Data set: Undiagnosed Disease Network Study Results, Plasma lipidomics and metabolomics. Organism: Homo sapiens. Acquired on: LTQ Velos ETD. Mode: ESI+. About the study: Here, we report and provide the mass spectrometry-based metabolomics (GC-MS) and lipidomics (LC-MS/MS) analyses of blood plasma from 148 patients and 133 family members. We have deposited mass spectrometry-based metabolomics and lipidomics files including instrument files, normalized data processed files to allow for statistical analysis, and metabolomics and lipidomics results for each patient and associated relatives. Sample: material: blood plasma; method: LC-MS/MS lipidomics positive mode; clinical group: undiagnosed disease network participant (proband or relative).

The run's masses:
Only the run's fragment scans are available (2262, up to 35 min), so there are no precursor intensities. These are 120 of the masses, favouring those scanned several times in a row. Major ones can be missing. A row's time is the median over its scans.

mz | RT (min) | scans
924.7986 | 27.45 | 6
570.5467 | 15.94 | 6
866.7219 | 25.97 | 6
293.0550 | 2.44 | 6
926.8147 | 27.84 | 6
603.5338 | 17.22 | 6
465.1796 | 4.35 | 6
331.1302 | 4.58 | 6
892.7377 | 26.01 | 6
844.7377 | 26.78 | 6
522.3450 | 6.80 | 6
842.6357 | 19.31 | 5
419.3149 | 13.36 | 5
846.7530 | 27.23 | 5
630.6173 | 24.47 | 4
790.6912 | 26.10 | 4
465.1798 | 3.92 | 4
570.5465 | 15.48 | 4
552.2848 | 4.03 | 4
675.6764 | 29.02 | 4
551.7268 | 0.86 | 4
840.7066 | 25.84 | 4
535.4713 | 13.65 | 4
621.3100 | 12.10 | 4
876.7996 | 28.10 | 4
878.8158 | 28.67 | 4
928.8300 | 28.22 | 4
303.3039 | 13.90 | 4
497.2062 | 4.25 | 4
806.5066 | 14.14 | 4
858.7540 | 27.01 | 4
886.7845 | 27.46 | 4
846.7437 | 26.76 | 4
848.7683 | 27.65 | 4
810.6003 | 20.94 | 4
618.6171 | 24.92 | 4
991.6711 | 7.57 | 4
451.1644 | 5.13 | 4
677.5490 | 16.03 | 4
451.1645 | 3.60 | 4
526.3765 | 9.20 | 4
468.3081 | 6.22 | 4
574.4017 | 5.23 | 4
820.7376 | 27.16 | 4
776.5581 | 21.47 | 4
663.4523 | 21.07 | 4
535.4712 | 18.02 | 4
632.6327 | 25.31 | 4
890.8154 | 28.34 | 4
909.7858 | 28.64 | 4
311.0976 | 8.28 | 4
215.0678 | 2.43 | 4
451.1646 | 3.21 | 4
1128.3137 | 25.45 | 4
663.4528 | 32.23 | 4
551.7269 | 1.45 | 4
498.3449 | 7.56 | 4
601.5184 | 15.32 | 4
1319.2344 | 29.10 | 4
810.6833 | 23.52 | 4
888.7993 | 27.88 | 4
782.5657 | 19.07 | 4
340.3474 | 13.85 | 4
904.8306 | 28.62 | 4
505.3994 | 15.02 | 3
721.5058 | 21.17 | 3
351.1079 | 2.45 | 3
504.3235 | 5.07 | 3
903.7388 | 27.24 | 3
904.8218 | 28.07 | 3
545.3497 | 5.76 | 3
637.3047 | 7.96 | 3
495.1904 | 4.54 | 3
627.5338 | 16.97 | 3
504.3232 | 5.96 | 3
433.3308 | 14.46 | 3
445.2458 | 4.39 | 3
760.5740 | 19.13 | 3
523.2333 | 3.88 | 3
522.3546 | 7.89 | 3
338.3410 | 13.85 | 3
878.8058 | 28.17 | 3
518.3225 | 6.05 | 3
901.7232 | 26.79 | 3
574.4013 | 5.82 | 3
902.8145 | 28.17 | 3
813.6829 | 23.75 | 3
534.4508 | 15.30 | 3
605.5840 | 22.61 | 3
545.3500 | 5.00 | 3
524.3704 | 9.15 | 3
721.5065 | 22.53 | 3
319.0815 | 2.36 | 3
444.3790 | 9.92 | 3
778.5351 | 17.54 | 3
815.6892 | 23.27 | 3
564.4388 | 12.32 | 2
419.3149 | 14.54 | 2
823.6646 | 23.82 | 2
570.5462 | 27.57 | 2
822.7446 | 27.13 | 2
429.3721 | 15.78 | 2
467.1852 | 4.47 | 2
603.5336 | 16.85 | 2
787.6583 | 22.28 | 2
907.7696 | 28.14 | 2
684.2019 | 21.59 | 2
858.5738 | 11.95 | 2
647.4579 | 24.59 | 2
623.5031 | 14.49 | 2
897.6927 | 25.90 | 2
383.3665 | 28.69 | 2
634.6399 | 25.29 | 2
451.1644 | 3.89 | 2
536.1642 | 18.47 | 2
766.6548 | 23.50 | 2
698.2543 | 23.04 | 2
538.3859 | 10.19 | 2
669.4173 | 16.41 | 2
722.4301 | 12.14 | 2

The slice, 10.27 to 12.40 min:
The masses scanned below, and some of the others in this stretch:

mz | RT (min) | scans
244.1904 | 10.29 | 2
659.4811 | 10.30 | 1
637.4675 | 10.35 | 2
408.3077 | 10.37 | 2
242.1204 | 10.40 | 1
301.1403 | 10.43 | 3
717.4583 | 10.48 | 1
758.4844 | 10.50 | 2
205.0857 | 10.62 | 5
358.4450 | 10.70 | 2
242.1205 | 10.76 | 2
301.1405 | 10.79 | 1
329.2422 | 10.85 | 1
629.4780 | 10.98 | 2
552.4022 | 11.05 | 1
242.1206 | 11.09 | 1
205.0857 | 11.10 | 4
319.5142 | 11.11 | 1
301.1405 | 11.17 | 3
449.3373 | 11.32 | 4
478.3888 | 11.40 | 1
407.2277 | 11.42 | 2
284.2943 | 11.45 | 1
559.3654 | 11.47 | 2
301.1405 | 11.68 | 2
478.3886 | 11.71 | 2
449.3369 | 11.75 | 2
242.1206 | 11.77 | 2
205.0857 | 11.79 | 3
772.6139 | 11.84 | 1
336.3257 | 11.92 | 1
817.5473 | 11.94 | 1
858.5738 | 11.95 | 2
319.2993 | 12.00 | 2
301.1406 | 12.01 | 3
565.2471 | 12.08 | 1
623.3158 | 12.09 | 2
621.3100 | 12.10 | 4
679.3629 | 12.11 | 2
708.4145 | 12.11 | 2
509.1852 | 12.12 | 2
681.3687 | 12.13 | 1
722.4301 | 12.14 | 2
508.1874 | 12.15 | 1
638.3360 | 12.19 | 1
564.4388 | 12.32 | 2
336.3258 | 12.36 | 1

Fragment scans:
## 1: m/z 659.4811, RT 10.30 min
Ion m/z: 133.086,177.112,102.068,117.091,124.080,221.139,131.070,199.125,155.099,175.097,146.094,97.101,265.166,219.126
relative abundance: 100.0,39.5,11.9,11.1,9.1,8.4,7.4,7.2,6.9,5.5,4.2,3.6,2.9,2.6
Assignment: Fragments with one fitting formula: 133.086 C6H13O3+, 131.070 C6H11O3+, 117.091 C6H13O2+. No confident formula. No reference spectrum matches.

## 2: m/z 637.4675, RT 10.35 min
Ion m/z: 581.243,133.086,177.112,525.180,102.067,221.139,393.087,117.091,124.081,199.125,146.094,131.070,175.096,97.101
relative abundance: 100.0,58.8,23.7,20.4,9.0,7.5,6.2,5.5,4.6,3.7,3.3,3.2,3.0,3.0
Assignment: Fragments with one fitting formula: 133.086 C6H13O3+, 117.091 C6H13O2+. No confident formula. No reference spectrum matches.

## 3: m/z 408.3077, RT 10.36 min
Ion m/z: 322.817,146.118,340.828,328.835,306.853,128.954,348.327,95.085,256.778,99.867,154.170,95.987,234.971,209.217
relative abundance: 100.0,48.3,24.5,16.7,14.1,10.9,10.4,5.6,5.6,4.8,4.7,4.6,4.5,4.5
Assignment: Fragments with one fitting formula: 146.118 C7H16NO2+, 95.085 C7H11+. No confident formula. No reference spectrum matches.

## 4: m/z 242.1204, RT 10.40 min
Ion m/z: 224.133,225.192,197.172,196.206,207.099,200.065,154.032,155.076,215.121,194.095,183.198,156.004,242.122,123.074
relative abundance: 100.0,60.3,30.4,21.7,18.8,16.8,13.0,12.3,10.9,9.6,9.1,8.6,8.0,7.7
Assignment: Best ion formula, uncertain: C12H20NO2S+. A better scan would help confirm this. Much of the strong signal is not assigned to this ion.

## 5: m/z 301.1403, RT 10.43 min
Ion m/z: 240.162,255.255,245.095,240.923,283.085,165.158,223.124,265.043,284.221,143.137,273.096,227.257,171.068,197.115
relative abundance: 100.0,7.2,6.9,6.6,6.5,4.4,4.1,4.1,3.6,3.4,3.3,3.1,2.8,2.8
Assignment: The ion is C16H22NaO4+. This ion alone may not settle the call.

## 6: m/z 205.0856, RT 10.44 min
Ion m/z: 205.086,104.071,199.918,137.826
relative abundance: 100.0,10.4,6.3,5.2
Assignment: Best ion formula, uncertain: C12H13O3+.

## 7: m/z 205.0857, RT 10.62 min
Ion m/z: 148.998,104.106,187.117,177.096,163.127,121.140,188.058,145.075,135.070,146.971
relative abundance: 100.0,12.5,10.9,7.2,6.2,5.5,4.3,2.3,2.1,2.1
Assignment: Best ion formula, uncertain: C12H13O3+. A better scan would help confirm this. Much of the strong signal is not assigned to this ion.

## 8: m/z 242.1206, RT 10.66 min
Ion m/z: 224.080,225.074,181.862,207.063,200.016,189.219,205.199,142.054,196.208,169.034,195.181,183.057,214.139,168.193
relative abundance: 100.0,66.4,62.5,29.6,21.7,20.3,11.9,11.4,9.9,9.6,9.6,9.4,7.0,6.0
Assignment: Best ion formula, uncertain: C12H20NO2S+. A better scan would help confirm this. Much of the strong signal is not assigned to this ion.

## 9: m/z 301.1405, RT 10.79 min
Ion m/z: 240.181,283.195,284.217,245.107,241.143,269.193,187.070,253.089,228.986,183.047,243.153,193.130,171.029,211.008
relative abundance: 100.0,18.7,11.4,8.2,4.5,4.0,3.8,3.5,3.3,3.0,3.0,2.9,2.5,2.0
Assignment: Best ion formula, uncertain: C16H22NaO4+. A better scan would help confirm this.

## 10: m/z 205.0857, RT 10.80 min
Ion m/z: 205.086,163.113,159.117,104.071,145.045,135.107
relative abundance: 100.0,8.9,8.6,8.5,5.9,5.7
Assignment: Best ion formula, uncertain: C12H13O3+. A better scan would help confirm this.

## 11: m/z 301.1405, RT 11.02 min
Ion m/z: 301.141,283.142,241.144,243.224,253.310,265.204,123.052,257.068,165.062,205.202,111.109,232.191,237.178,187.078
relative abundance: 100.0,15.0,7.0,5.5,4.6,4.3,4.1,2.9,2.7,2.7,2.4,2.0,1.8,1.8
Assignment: Best ion formula, uncertain: C16H22NaO4+. A better scan would help confirm this.

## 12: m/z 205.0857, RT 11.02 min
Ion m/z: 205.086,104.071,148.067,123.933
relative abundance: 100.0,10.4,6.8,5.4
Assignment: Best ion formula, uncertain: C12H13O3+.

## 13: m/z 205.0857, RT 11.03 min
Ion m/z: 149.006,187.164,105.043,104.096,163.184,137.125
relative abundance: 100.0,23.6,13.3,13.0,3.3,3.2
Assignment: Best ion formula, uncertain: C12H13O3+. A better scan would help confirm this. Much of the strong signal is not assigned to this ion.

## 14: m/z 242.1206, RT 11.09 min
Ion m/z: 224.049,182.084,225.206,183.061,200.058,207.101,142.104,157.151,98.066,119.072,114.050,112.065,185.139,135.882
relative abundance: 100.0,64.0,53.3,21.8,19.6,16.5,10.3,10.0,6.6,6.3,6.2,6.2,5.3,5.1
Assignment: Best ion formula, uncertain: C12H20NO2S+. A better scan would help confirm this. Much of the strong signal is not assigned to this ion.

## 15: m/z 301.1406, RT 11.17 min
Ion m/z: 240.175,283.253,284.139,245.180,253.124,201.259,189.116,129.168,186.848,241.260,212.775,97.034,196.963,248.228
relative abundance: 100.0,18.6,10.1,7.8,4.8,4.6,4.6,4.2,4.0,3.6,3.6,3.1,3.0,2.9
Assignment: Best ion formula, uncertain: C16H22NaO4+. A better scan would help confirm this.

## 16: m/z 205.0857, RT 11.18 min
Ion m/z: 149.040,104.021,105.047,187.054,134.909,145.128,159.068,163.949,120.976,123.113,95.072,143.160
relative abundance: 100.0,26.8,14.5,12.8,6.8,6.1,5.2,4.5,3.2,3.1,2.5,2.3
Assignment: Best ion formula, uncertain: C12H13O3+. A better scan would help confirm this.

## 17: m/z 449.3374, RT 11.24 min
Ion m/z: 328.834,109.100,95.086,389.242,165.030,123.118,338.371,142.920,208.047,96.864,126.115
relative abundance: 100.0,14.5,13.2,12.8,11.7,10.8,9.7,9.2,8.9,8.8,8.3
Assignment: Best ion formula, uncertain: C26H45N2O4+. A better scan would help confirm this.

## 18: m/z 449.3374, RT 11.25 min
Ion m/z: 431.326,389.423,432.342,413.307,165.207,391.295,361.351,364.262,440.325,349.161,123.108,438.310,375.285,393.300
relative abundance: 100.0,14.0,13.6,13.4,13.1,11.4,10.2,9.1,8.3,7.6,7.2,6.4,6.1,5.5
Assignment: Best ion formula, uncertain: C26H45N2O4+.
Fragment ions: 391.295 C23H39N2O3+; 393.300 C24H41O4+; 431.326 C26H43N2O3+

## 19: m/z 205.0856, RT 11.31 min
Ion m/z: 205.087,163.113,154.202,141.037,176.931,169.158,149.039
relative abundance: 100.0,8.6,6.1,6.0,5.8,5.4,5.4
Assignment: Best ion formula, uncertain: C12H13O3+.

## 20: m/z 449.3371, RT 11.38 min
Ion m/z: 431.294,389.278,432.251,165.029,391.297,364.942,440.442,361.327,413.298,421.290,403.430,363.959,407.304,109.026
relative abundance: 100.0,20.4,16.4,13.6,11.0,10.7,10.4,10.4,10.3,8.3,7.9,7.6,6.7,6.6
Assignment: Best ion formula, uncertain: C26H45N2O4+. A better scan would help confirm this. Much of the strong signal is not assigned to this ion.

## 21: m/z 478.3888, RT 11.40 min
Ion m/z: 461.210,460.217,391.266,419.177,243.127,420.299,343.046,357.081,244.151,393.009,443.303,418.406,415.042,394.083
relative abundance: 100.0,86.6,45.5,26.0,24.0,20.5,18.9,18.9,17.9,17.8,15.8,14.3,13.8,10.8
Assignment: Best ion formula, uncertain: C29H52NO4+. A better scan would help confirm this. Much of the strong signal is not assigned to this ion.

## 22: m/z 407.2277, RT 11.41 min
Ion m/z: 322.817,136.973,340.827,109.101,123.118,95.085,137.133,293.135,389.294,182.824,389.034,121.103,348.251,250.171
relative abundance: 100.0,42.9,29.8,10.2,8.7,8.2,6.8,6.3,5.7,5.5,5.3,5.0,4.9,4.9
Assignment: Best ion formula, uncertain: C20H39O4S2+. A better scan would help confirm this.

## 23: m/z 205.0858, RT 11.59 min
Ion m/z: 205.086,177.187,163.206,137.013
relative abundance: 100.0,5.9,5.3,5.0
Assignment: Best ion formula, uncertain: C12H13O3+. A better scan would help confirm this.

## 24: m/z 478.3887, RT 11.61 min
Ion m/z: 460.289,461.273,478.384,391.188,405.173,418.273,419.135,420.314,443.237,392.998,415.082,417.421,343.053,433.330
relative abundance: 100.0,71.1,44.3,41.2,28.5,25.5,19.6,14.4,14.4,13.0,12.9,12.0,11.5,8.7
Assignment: Best ion formula, uncertain: C29H52NO4+. A better scan would help confirm this. Much of the strong signal is not assigned to this ion.

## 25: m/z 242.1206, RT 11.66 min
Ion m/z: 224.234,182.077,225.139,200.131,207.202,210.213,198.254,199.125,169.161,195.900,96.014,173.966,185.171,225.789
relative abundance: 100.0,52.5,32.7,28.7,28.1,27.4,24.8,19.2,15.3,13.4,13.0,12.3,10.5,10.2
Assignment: Best ion formula, uncertain: C12H20NO2S+. A better scan would help confirm this. Much of the strong signal is not assigned to this ion.

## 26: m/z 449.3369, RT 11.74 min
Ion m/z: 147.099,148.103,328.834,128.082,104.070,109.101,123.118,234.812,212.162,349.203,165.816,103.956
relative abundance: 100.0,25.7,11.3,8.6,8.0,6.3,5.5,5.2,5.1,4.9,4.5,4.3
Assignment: Best ion formula, uncertain: C26H45N2O4+. A better scan would help confirm this. Much of the strong signal is not assigned to this ion.

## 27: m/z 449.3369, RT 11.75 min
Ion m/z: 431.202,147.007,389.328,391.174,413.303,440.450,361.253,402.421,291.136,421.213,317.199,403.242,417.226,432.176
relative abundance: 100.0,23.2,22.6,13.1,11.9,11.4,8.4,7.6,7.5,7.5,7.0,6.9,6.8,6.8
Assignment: Best ion formula, uncertain: C26H45N2O4+. A better scan would help confirm this.

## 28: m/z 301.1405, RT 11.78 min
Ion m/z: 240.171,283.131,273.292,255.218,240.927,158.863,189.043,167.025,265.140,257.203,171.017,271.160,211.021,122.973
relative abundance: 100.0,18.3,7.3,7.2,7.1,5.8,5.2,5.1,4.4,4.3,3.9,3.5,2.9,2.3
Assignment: The ion is C16H22NaO4+. This ion alone may not settle the call.

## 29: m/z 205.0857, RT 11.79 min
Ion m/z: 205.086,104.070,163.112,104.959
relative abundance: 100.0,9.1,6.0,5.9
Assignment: Best ion formula, uncertain: C12H13O3+.

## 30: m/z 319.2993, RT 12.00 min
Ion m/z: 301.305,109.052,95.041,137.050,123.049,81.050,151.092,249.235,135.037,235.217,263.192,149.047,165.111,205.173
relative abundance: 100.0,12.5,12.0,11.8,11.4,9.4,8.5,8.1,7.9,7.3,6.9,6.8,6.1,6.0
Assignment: The ion is C22H39O+. A better scan would help confirm this. Much of the strong signal is not assigned to this ion.

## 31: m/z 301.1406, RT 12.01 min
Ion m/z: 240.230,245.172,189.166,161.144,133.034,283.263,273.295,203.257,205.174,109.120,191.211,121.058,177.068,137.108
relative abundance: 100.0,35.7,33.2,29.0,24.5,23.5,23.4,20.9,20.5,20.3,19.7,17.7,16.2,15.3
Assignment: The ion is C16H22NaO4+. A better scan would help confirm this. Much of the strong signal is not assigned to this ion.

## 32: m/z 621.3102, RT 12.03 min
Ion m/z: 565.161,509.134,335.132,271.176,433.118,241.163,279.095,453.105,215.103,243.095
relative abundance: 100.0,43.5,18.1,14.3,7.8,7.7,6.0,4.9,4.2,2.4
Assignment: The ion is C33H51O7P2+. A better scan would help confirm this. Much of the strong signal is not assigned to this ion.

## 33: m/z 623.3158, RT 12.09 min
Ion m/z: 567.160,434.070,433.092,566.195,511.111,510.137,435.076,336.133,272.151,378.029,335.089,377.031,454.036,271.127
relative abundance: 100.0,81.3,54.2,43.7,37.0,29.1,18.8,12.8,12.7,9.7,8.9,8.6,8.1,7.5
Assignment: Best ion formula, uncertain: C33H51O7P2+. What was isolated is the M+2 isotope of that ion.

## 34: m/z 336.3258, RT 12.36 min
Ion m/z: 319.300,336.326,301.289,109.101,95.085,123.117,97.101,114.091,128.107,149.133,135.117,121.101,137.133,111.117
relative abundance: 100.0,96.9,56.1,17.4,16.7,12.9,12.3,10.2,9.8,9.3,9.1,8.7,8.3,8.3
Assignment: Tentatively the lipid FA 22:2 amide (C22H41NO, [M+H]+).
Fragment ions: 95.085 C7H11+; 97.101 C7H13+; 109.101 C8H13+; 111.117 C8H15+; 114.091 C6H12NO+; 121.101 C9H13+; 123.117 C9H15+; 128.107 C7H14NO+; 135.117 C10H15+; 137.133 C10H17+; 149.133 C11H17+; 301.289 C22H37+; 319.300 C22H39O+; 336.326 precursor

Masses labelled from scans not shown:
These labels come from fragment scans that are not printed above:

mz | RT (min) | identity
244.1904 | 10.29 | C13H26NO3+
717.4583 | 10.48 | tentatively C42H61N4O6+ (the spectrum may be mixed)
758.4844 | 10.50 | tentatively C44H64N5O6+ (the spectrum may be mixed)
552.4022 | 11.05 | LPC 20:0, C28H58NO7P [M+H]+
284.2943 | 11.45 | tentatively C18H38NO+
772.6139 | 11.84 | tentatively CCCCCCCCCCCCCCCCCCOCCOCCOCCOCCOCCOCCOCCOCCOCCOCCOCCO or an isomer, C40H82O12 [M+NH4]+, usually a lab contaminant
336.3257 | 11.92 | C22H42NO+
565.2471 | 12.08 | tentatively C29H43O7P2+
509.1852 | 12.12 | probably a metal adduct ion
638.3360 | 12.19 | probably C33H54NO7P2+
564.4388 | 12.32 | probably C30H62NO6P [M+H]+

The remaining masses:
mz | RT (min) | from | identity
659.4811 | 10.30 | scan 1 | unknown
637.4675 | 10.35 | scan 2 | unknown
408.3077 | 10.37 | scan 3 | unknown
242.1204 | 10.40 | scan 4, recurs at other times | tentatively C12H20NO2S+ (the spectrum may be mixed) (perhaps background, or a peak's tail)
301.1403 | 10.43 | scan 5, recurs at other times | probably C16H22NaO4+ (perhaps background, or a peak's tail)
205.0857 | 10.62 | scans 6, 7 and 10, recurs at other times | tentatively C12H13O3+ (perhaps background, or a peak's tail)
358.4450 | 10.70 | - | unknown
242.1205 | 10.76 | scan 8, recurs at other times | tentatively C12H20NO2S+ (the spectrum may be mixed) (perhaps background, or a peak's tail)
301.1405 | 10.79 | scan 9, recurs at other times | tentatively C16H22NaO4+ (perhaps background, or a peak's tail)
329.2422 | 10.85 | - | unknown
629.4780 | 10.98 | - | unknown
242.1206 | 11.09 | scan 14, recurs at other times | tentatively C12H20NO2S+ (the spectrum may be mixed) (perhaps background, or a peak's tail)
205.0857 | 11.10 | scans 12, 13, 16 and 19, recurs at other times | tentatively C12H13O3+ (perhaps background, or a peak's tail)
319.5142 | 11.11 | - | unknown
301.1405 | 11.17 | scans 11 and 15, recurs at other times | tentatively C16H22NaO4+ (perhaps background, or a peak's tail)
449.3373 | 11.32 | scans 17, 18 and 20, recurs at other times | tentatively C26H45N2O4+ (perhaps background, or a peak's tail)
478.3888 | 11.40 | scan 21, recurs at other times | tentatively C29H52NO4+ (the spectrum may be mixed) (perhaps background, or a peak's tail)
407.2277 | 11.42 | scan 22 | tentatively C20H39O4S2+
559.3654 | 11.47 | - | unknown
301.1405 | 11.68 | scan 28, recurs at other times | probably C16H22NaO4+ (perhaps background, or a peak's tail)
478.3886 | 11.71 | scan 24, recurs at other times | tentatively C29H52NO4+ (the spectrum may be mixed) (perhaps background, or a peak's tail)
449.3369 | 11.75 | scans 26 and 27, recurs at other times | tentatively C26H45N2O4+ (the spectrum may be mixed) (perhaps background, or a peak's tail)
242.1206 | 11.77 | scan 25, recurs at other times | tentatively C12H20NO2S+ (the spectrum may be mixed) (perhaps background, or a peak's tail)
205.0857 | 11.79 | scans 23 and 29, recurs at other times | tentatively C12H13O3+ (perhaps background, or a peak's tail)
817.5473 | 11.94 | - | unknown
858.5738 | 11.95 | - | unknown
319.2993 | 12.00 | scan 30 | probably C22H39O+ (the spectrum may be mixed)
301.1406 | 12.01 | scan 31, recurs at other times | probably C16H22NaO4+ (the spectrum may be mixed) (perhaps background, or a peak's tail)
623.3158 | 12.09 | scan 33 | perhaps an isotope peak of C33H51O7P2+
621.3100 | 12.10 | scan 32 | probably C33H51O7P2+ (the spectrum may be mixed)
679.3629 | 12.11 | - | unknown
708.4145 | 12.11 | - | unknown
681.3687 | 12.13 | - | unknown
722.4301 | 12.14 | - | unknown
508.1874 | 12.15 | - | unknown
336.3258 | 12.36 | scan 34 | tentatively FA 22:2 amide, C22H41NO [M+H]+, usually a lab contaminant